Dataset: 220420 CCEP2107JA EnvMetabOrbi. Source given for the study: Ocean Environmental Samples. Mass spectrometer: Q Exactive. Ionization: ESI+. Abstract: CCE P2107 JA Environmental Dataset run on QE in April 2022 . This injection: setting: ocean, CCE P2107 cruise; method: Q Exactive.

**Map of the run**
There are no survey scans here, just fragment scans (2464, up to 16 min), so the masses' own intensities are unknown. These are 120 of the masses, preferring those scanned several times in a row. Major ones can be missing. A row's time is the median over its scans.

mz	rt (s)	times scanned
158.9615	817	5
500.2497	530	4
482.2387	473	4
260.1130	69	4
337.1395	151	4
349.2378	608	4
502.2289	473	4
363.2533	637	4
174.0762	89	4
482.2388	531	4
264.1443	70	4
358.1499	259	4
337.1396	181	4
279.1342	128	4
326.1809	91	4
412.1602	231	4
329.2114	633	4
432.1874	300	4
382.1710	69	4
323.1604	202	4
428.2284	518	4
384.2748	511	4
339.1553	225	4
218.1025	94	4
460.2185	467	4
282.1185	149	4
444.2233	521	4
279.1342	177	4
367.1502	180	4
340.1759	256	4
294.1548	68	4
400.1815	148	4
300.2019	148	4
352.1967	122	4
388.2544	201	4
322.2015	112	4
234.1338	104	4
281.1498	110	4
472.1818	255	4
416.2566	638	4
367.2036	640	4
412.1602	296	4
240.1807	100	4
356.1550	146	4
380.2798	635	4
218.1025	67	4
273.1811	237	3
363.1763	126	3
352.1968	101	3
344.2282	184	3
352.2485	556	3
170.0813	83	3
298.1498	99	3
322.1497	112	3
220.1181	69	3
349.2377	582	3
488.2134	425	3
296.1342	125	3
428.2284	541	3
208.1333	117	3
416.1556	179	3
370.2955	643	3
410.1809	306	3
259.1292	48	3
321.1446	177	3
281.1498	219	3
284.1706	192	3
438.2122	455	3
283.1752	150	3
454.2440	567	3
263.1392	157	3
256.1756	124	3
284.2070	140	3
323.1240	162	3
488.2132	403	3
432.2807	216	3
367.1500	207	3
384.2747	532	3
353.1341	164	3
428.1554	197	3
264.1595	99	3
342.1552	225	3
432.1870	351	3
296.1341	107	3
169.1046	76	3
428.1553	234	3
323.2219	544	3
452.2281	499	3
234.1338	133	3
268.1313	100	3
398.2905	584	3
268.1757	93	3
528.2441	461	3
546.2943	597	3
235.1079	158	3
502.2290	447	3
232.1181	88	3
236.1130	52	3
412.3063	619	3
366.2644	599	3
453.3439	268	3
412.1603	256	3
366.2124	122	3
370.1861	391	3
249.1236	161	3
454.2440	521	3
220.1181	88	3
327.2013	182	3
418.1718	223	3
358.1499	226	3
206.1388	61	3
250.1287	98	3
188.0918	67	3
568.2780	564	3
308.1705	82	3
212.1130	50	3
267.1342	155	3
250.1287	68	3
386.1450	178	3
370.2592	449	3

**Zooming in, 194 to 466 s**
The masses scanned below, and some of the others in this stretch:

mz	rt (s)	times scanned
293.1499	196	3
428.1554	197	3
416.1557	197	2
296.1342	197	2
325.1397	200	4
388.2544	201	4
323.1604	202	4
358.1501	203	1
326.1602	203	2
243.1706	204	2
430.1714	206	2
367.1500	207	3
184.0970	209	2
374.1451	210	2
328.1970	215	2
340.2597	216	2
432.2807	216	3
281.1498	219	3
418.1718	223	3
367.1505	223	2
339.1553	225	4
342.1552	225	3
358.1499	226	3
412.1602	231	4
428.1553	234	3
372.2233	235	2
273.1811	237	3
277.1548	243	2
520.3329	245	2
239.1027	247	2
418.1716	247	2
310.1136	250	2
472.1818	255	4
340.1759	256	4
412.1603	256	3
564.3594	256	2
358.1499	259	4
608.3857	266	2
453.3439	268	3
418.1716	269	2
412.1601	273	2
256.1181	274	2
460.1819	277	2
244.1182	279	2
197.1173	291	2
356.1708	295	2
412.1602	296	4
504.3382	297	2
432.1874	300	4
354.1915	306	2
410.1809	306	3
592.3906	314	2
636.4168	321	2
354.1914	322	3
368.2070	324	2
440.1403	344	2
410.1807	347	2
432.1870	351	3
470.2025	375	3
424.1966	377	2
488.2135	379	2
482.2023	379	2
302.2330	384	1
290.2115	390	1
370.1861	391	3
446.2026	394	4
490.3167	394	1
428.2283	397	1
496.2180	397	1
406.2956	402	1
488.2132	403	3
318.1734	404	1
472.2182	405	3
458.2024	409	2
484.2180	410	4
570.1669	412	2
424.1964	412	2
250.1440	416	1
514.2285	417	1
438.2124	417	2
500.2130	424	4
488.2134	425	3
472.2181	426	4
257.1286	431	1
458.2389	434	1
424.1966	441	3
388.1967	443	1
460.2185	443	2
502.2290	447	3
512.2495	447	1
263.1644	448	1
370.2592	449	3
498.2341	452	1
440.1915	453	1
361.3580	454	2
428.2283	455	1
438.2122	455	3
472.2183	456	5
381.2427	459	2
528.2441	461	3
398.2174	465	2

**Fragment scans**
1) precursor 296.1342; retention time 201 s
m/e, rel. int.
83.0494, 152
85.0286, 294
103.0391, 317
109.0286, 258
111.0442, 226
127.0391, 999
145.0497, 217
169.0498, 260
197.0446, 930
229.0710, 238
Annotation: C11H22NO8+; most likely C11H18O8 as [M+NH4]+. No structure assigned. (p = 0.97).
Annotated peaks: 83.0494 = C5H7O+ | 85.0286 = C4H5O2+ | 103.0391 = C4H7O3+ | 109.0286 = C6H5O2+ | 111.0442 = C6H7O2+ | 127.0391 = C6H7O3+ | 145.0497 = C6H9O4+ | 169.0498 = C8H9O4+ | 197.0446 = C9H9O5+ | 229.0710 = C10H13O6+

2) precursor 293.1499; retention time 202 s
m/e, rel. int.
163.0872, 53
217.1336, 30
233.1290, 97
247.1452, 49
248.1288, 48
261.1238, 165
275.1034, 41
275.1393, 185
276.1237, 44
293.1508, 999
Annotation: Composition C15H21N2O4+; not identified further. (p = 0.99).
Annotated peaks: 163.0872 = C9H11N2O+ | 217.1336 = C13H17N2O+ (C2H4O3 lost) | 233.1290 = C13H17N2O2+ (C2H4O2 lost) | 247.1452 = C14H19N2O2+ (CH2O2 lost) | 248.1288 = C14H18NO3+ (CH3NO lost) | 261.1238 = C14H17N2O3+ (CH4O lost) | 275.1393 = C15H19N2O3+ (H2O lost) | 276.1237 = C15H18NO4+ (NH3 lost) | 293.1508 = C15H21N2O4+ (precursor)

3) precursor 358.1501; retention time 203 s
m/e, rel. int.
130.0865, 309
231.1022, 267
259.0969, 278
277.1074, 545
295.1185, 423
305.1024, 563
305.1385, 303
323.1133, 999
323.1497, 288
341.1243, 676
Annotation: Composition C16H24NO8+; not identified further. (p = 1.00).
Annotated peaks: 231.1022 = C14H15O3+ | 259.0969 = C15H15O4+ | 277.1074 = C15H17O5+ | 295.1185 = C15H19O6+ (CH5NO2 lost) | 305.1024 = C16H17O6+ (2 H2O + NH3 lost) | 323.1133 = C16H19O7+ (H2O + NH3 lost) | 341.1243 = C16H21O8+ (NH3 lost)

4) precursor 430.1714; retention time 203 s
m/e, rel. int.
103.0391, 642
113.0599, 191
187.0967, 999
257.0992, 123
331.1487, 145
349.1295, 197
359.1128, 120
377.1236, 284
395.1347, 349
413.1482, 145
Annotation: Composition C19H28NO10+; not identified further. (p = 0.97).
Annotated peaks: 103.0391 = C4H7O3+ | 113.0599 = C6H9O2+ | 187.0967 = C9H15O4+ | 349.1295 = C18H21O7+ | 359.1128 = C19H19O7+ | 377.1236 = C19H21O8+ (2 H2O + NH3 lost) | 395.1347 = C19H23O9+ (H2O + NH3 lost)

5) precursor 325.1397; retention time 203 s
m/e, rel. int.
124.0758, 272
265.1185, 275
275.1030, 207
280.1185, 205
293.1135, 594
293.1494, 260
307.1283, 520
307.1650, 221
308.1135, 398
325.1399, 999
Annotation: Composition C15H21N2O6+; not identified further. (p = 0.99).
Annotated peaks: 124.0758 = C7H10NO+ | 265.1185 = C13H17N2O4+ (C2H4O2 lost) | 275.1030 = C14H15N2O4+ | 280.1185 = C14H18NO5+ (CH3NO lost) | 293.1135 = C14H17N2O5+ (CH4O lost) | 307.1283 = C15H19N2O5+ (H2O lost) | 308.1135 = C15H18NO6+ (NH3 lost) | 325.1399 = C15H21N2O6+ (precursor)

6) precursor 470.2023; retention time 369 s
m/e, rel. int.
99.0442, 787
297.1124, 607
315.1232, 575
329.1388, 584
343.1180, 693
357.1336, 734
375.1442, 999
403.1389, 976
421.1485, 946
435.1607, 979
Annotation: C22H32NO10+; most likely C22H28O10 as [M+NH4]+. No structure assigned. (p = 0.97).
Annotated peaks: 99.0442 = C5H7O2+ | 329.1388 = C19H21O5+ | 343.1180 = C19H19O6+ | 357.1336 = C20H21O6+ | 375.1442 = C20H23O7+ | 403.1389 = C21H23O8+ | 421.1485 = C21H25O9+

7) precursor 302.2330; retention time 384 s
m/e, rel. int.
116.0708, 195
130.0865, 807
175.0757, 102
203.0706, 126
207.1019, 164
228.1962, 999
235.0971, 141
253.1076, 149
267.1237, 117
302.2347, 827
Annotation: C16H32NO4+; most likely C16H31NO4 as [M+H]+. No structure assigned. (p = 0.77).
Annotated peaks: 116.0708 = C5H10NO2+ | 130.0865 = C6H12NO2+ | 228.1962 = C13H26NO2+ (C3H6O2 lost) | 302.2347 = C16H32NO4+ (precursor)

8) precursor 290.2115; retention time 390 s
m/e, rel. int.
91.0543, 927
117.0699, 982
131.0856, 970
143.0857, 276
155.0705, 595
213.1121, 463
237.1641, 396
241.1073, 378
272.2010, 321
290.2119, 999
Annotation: Composition C18H28NO2+; not identified further. (p = 0.99).
Annotated peaks: 91.0543 = C7H7+ | 117.0699 = C9H9+ | 131.0856 = C10H11+ | 143.0857 = C11H11+ | 237.1641 = C18H21+ (2 H2O + NH3 lost) | 272.2010 = C18H26NO+ (H2O lost) | 290.2119 = C18H28NO2+ (precursor)

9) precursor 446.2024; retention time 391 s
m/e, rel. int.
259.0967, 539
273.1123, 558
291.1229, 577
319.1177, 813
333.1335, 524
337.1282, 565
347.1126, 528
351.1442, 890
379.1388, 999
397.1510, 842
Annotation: C20H32NO10+; most likely C20H28O10 as [M+NH4]+. No structure assigned. (p = 0.99).
Annotated peaks: 319.1177 = C17H19O6+ | 333.1335 = C18H21O6+ | 337.1282 = C17H21O7+ | 347.1126 = C18H19O7+ | 351.1442 = C18H23O7+ | 379.1388 = C19H23O8+ | 397.1510 = C19H25O9+

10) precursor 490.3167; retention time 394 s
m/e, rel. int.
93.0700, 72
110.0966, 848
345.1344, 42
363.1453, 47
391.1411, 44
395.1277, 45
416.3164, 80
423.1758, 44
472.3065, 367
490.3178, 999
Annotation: Ion formula probably C28H44NO6+. (p = 0.62).
Annotated peaks: 93.0700 = C7H9+ | 110.0966 = C7H12N+ | 416.3164 = C26H42NO3+ (C2H2O3 lost) | 472.3065 = C28H42NO5+ (H2O lost) | 490.3178 = C28H44NO6+ (precursor)

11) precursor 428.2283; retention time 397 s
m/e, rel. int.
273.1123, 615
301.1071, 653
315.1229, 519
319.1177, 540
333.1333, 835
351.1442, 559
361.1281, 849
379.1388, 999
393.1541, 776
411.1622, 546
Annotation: C21H34NO8+; most likely C21H30O8 as [M+NH4]+. No structure assigned. Some main peaks are unassigned, so the spectrum may be mixed.

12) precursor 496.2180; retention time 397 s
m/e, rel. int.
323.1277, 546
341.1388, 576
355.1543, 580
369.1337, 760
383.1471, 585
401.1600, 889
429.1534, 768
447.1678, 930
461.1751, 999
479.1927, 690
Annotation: Composition C24H34NO10+; not identified further.

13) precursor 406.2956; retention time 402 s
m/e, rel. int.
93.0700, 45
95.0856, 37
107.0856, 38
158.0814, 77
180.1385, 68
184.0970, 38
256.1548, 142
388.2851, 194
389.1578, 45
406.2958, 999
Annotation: Composition C24H40NO4+; not identified further. (p = 1.00).
Annotated peaks: 93.0700 = C7H9+ | 95.0856 = C7H11+ | 107.0856 = C8H11+ | 158.0814 = C7H12NO3+ | 180.1385 = C11H18NO+ | 184.0970 = C9H14NO3+ | 256.1548 = C13H22NO4+ | 388.2851 = C24H38NO3+ (H2O lost) | 406.2958 = C24H40NO4+ (precursor)

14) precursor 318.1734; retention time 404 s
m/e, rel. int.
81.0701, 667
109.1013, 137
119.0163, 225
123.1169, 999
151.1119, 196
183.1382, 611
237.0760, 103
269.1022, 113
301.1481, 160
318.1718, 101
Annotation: Composition C15H28NO4S+; not identified further. (p = 0.96). Likely class: Carboxylic acids and derivatives.
Annotated peaks: 81.0701 = C6H9+ | 109.1013 = C8H13+ | 119.0163 = C4H7O2S+ | 123.1169 = C9H15+ | 151.1119 = C10H15O+ | 183.1382 = C11H19O2+ | 301.1481 = C15H25O4S+ (NH3 lost) | 318.1718 = C15H28NO4S+ (precursor)

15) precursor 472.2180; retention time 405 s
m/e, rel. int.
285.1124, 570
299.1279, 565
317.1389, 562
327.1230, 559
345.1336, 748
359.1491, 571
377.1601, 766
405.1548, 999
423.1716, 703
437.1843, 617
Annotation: Composition C22H34NO10+; not identified further. (p = 0.99).
Annotated peaks: 327.1230 = C19H19O5+ | 345.1336 = C19H21O6+ | 359.1491 = C20H23O6+ | 377.1601 = C20H25O7+ | 405.1548 = C21H25O8+

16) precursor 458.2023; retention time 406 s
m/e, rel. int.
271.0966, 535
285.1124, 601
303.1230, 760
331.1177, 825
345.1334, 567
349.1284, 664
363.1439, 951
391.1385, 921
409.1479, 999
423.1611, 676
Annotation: C21H32NO10+; most likely C21H28O10 as [M+NH4]+. No structure assigned. (p = 0.97).
Annotated peaks: 331.1177 = C18H19O6+ | 345.1334 = C19H21O6+ | 349.1284 = C18H21O7+ | 363.1439 = C19H23O7+ | 391.1385 = C20H23O8+

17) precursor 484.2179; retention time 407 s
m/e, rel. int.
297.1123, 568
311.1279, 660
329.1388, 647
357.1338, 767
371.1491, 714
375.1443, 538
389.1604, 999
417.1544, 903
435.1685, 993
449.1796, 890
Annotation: C23H34NO10+; most likely C23H30O10 as [M+NH4]+. No structure assigned. (p = 0.97).
Annotated peaks: 357.1338 = C20H21O6+ | 371.1491 = C21H23O6+ | 375.1443 = C20H23O7+ | 389.1604 = C21H25O7+ | 417.1544 = C22H25O8+

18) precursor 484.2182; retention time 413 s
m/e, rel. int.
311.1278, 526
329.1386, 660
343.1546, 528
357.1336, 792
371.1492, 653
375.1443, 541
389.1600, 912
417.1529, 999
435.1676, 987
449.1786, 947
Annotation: Composition C23H34NO10+; not identified further.

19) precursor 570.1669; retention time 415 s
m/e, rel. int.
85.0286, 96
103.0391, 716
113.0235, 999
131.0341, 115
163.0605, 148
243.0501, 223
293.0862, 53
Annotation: Composition C21H32NO17+; not identified further. (p = 0.92). Likely class: Carboxylic acids and derivatives.
Annotated peaks: 85.0286 = C4H5O2+ | 103.0391 = C4H7O3+ | 113.0235 = C5H5O3+ | 131.0341 = C5H7O4+ | 163.0605 = C6H11O5+ | 243.0501 = C10H11O7+ | 293.0862 = C11H17O9+

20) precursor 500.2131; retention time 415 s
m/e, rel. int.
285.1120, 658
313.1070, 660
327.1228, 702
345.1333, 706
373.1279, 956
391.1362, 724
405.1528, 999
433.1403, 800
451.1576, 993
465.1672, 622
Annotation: Composition C23H34NO11+; not identified further. A better scan would help confirm this.

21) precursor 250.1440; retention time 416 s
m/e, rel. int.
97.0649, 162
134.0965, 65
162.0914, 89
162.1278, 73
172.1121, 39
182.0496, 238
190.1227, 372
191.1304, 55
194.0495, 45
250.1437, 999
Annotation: Composition C14H20NO3+; not identified further. (p = 1.00).
Annotated peaks: 97.0649 = C6H9O+ | 134.0965 = C9H12N+ | 162.0914 = C10H12NO+ (C4H8O2 lost) | 162.1278 = C11H16N+ (C3H4O3 lost) | 172.1121 = C12H14N+ (C2H6O3 lost) | 190.1227 = C12H16NO+ (C2H4O2 lost) | 191.1304 = C12H17NO+• | 250.1437 = C14H20NO3+ (precursor)

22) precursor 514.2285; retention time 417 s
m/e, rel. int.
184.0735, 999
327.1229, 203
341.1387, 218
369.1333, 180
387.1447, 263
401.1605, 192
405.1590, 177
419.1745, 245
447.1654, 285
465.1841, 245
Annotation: No confident formula. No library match.

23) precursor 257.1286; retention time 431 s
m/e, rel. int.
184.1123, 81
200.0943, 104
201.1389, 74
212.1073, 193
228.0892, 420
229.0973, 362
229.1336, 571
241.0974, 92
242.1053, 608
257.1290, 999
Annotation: Composition C15H17N2O2+; not identified further. (p = 1.00).
Annotated peaks: 184.1123 = C13H14N+ (C2H3NO2 lost) | 200.0943 = C12H12N2O+• | 201.1389 = C13H17N2+ (C2O2 lost) | 212.1073 = C14H14NO+ (CH3NO lost) | 228.0892 = C13H12N2O2+• | 229.0973 = C13H13N2O2+ (C2H4 lost) | 229.1336 = C14H17N2O+ (CO lost) | 241.0974 = C14H13N2O2+ (CH4 lost) | 242.1053 = C14H14N2O2+• | 257.1290 = C15H17N2O2+ (precursor)

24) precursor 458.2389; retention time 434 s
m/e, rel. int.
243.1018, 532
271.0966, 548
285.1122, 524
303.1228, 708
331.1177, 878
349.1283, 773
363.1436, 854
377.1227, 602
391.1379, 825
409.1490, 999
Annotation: C22H36NO9+; most likely C22H32O9 as [M+NH4]+. No structure assigned. Some main peaks are unassigned, so the spectrum may be mixed.

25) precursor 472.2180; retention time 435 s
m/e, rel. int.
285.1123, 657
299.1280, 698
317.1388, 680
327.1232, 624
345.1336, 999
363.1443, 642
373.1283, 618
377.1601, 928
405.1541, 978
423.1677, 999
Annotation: C22H34NO10+; most likely C22H30O10 as [M+NH4]+. No structure assigned. (p = 0.97).
Annotated peaks: 327.1232 = C19H19O5+ | 345.1336 = C19H21O6+ | 363.1443 = C19H23O7+ | 373.1283 = C20H21O7+ | 377.1601 = C20H25O7+ | 405.1541 = C21H25O8+

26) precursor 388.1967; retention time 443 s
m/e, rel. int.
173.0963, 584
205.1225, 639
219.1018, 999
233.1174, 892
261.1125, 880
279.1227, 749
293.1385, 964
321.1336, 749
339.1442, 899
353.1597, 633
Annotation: C18H30NO8+; most likely C18H26O8 as [M+NH4]+. No structure assigned. (p = 0.99).
Annotated peaks: 173.0963 = C12H13O+ | 205.1225 = C13H17O2+ | 261.1125 = C15H17O4+ | 279.1227 = C15H19O5+ | 293.1385 = C16H21O5+ | 321.1336 = C17H21O6+ | 339.1442 = C17H23O7+ | 353.1597 = C18H25O7+ (H2O + NH3 lost)

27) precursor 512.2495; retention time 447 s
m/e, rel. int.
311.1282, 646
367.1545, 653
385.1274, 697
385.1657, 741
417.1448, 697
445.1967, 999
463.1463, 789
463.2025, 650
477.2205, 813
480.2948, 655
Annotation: Ion formula probably C25H38NO10+. Some main peaks are unassigned, so the spectrum may be mixed.

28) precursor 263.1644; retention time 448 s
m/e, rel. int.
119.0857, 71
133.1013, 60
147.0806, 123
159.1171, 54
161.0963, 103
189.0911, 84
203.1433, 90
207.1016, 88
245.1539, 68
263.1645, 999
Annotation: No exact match. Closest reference: Terrecyclic Acid, C=C1C(=O)CC2C3CCC(C(=O)O)C12CC3(C)C ([M+H]+ 249.1485), shifted by +14.0157 (+CH2). That gives C16H22O3 ([M+H]+). The link is tentative.
Annotated peaks: 119.0857 = C9H11+ | 133.1013 = C10H13+ | 147.0806 = C10H11O+ | 159.1171 = C12H15+ | 161.0963 = C11H13O+ | 189.0911 = C12H13O2+ (C4H10O lost) | 203.1433 = C14H19O+ (C2H4O2 lost) | 207.1016 = C12H15O3+ (C4H8 lost) | 245.1539 = C16H21O2+ (H2O lost) | 263.1645 = C16H23O3+ (precursor)

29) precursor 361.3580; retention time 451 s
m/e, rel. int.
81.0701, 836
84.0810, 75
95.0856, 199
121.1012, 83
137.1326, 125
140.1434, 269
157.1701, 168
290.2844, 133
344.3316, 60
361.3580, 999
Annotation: C24H45N2+; most likely C24H44N2 as [M+H]+. No structure assigned. (p = 0.97).
Annotated peaks: 81.0701 = C6H9+ | 84.0810 = C5H10N+ | 95.0856 = C7H11+ | 121.1012 = C9H13+ | 137.1326 = C10H17+ | 140.1434 = C9H18N+ | 157.1701 = C9H21N2+ | 290.2844 = C20H36N+ (C4H9N lost) | 344.3316 = C24H42N+ (NH3 lost) | 361.3580 = C24H45N2+ (precursor)
Structure candidates for C24H44N2 [M+H]+, most likely first: 0.21 CC(C)=CCCC(C)=CCCC(C)=CCN(CC=C(C)C)CCCCN (in silico) | 0.79 other

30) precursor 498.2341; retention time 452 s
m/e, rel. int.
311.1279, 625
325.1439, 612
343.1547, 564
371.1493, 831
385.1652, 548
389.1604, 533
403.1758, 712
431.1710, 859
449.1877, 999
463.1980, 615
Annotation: C24H36NO10+; most likely C24H32O10 as [M+NH4]+. No structure assigned.

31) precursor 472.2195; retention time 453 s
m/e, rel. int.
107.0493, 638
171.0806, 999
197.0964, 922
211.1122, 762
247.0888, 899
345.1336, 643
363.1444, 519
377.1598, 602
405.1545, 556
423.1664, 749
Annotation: C22H34NO10+; most likely C22H30O10 as [M+NH4]+. No structure assigned. A better scan would help confirm this. (p = 0.87).
Annotated peaks: 107.0493 = C7H7O+ | 171.0806 = C12H11O+ | 197.0964 = C14H13O+ | 211.1122 = C15H15O+ | 345.1336 = C19H21O6+ | 363.1444 = C19H23O7+ | 377.1598 = C20H25O7+ | 405.1545 = C21H25O8+ | 423.1664 = C21H27O9+

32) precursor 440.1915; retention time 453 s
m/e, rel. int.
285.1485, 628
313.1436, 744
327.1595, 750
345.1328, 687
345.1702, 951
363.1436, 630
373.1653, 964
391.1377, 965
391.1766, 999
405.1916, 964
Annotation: C21H30NO9+; most likely C21H26O9 as [M+NH4]+. No structure assigned. (p = 0.97).
Annotated peaks: 285.1485 = C18H21O3+ | 313.1436 = C19H21O4+ | 327.1595 = C20H23O4+ | 345.1328 = C19H21O6+ | 345.1702 = C20H25O5+ (CH5NO4 lost) | 363.1436 = C19H23O7+ (C2H7NO2 lost)

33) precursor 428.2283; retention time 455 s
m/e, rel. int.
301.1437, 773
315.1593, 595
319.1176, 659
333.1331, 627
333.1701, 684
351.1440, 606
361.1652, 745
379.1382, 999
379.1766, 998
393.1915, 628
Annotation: C21H34NO8+; most likely C21H30O8 as [M+NH4]+. No structure assigned. (p = 0.96).
Annotated peaks: 301.1437 = C18H21O4+ | 315.1593 = C19H23O4+ | 333.1331 = C18H21O6+ | 333.1701 = C19H25O5+ | 351.1440 = C18H23O7+ | 361.1652 = C20H25O6+ | 379.1766 = C20H27O7+ | 393.1915 = C21H29O7+ (H2O + NH3 lost)

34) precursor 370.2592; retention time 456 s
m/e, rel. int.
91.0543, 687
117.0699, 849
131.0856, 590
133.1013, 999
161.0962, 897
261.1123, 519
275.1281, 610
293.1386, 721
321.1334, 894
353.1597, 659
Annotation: C20H36NO5+; most likely C20H32O5 as [M+NH4]+. No structure assigned. (p = 0.93).
Annotated peaks: 91.0543 = C7H7+ | 117.0699 = C9H9+ | 131.0856 = C10H11+ | 133.1013 = C10H13+ | 161.0962 = C11H13O+

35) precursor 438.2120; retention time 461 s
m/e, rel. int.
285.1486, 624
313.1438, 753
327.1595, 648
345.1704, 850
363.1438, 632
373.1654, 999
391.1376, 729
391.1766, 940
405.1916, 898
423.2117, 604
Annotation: C22H32NO8+; most likely C22H28O8 as [M+NH4]+. No structure assigned. A better scan would help confirm this. (p = 0.85).
Annotated peaks: 285.1486 = C18H21O3+ | 313.1438 = C19H21O4+ | 327.1595 = C20H23O4+ | 345.1704 = C20H25O5+ (C2H7NO3 lost) | 363.1438 = C19H23O7+ (C3H9NO lost) | 373.1654 = C21H25O6+ | 391.1766 = C21H27O7+ (CH5NO lost)

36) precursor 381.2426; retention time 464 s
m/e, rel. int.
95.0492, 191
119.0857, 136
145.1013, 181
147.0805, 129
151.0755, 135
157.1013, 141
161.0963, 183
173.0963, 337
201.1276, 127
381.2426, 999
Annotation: Ion formula probably C25H33O3+. (p = 0.81).
Annotated peaks: 95.0492 = C6H7O+ | 119.0857 = C9H11+ | 145.1013 = C11H13+ | 147.0805 = C10H11O+ | 151.0755 = C9H11O2+ | 157.1013 = C12H13+ | 161.0963 = C11H13O+ | 173.0963 = C12H13O+ | 201.1276 = C14H17O+ | 381.2426 = C25H33O3+ (precursor)

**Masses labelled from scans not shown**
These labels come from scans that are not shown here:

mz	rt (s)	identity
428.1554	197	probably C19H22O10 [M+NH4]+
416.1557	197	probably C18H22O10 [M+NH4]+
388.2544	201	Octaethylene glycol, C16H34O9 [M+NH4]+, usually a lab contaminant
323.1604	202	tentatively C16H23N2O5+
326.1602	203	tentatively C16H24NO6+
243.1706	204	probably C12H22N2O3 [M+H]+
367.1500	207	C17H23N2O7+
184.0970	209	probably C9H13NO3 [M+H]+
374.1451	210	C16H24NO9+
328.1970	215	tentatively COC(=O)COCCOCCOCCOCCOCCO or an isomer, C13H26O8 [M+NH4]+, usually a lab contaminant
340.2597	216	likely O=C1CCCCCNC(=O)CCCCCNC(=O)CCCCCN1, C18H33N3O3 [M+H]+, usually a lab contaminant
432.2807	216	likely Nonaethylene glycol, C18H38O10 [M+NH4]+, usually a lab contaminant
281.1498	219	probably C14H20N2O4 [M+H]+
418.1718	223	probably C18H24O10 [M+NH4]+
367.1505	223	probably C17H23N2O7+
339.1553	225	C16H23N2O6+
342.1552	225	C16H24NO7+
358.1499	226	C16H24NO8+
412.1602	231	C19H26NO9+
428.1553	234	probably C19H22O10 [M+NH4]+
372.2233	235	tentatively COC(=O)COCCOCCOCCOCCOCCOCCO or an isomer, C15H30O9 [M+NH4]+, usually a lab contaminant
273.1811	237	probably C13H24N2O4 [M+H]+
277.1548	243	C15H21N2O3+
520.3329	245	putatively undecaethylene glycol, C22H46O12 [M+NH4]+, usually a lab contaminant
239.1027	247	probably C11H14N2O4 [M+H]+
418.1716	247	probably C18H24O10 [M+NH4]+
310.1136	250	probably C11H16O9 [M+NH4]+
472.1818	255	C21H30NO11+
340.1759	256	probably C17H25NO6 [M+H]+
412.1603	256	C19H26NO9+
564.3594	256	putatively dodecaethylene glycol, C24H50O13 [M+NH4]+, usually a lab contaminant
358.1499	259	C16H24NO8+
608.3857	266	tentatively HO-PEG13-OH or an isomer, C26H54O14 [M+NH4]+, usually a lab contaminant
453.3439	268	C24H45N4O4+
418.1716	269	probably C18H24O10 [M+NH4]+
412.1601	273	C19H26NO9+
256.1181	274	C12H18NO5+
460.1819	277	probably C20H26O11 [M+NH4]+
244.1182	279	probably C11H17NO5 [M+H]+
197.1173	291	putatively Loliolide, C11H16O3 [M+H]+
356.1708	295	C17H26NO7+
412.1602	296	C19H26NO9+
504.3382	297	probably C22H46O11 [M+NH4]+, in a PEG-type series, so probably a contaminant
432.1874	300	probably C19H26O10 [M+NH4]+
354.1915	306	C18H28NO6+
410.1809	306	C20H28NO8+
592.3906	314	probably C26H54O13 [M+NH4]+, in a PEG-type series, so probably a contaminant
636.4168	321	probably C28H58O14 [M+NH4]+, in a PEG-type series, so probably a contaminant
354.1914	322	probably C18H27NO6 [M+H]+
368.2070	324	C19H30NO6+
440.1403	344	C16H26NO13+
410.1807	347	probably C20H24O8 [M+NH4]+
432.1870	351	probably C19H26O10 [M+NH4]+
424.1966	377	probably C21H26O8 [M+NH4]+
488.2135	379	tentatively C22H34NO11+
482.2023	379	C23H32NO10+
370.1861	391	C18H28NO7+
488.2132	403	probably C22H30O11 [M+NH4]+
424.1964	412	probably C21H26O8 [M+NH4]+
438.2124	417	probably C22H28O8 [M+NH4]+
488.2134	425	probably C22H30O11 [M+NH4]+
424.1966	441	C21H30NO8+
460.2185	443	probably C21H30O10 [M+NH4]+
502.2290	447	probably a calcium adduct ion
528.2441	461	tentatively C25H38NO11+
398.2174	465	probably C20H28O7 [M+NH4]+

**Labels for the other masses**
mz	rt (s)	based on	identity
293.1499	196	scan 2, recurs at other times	C15H21N2O4+ (perhaps background, or a peak's tail)
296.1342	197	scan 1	probably C11H18O8 [M+NH4]+
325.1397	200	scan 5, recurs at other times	C15H21N2O6+ (perhaps background, or a peak's tail)
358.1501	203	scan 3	C16H24NO8+
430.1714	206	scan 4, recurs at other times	C19H28NO10+ (perhaps background, or a peak's tail)
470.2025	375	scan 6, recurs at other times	probably C22H28O10 [M+NH4]+ (perhaps background, or a peak's tail)
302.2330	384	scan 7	probably C16H31NO4 [M+H]+
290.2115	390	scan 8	C18H28NO2+
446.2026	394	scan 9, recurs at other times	probably C20H28O10 [M+NH4]+ (perhaps background, or a peak's tail)
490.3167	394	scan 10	tentatively C28H44NO6+
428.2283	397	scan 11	probably C21H30O8 [M+NH4]+ (the spectrum may be mixed)
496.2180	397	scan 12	probably C24H34NO10+
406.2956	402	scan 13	C24H40NO4+
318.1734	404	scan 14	C15H28NO4S+
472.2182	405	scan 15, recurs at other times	C22H34NO10+ (perhaps background, or a peak's tail)
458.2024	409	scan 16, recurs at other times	probably C21H28O10 [M+NH4]+ (perhaps background, or a peak's tail)
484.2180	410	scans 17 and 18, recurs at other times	probably C23H30O10 [M+NH4]+ (perhaps background, or a peak's tail)
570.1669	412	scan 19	C21H32NO17+
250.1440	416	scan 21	C14H20NO3+
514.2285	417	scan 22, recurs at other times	unknown (perhaps background, or a peak's tail)
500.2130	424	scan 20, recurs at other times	probably C23H34NO11+ (perhaps background, or a peak's tail)
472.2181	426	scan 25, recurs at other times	probably C22H30O10 [M+NH4]+ (perhaps background, or a peak's tail)
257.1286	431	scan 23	C15H17N2O2+
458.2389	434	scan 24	probably C22H32O9 [M+NH4]+ (the spectrum may be mixed)
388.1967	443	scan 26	probably C18H26O8 [M+NH4]+
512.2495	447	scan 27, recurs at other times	tentatively C25H38NO10+ (the spectrum may be mixed) (perhaps background, or a peak's tail)
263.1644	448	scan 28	probably C16H22O3 [M+H]+
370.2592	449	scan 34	probably C20H32O5 [M+NH4]+
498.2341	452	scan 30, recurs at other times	probably C24H32O10 [M+NH4]+ (perhaps background, or a peak's tail)
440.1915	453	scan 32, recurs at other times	probably C21H26O9 [M+NH4]+ (perhaps background, or a peak's tail)
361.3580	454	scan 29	probably C24H44N2 [M+H]+
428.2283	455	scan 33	probably C21H30O8 [M+NH4]+
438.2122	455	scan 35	probably C22H28O8 [M+NH4]+
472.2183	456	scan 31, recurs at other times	probably C22H30O10 [M+NH4]+ (perhaps background, or a peak's tail)
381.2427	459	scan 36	tentatively C25H33O3+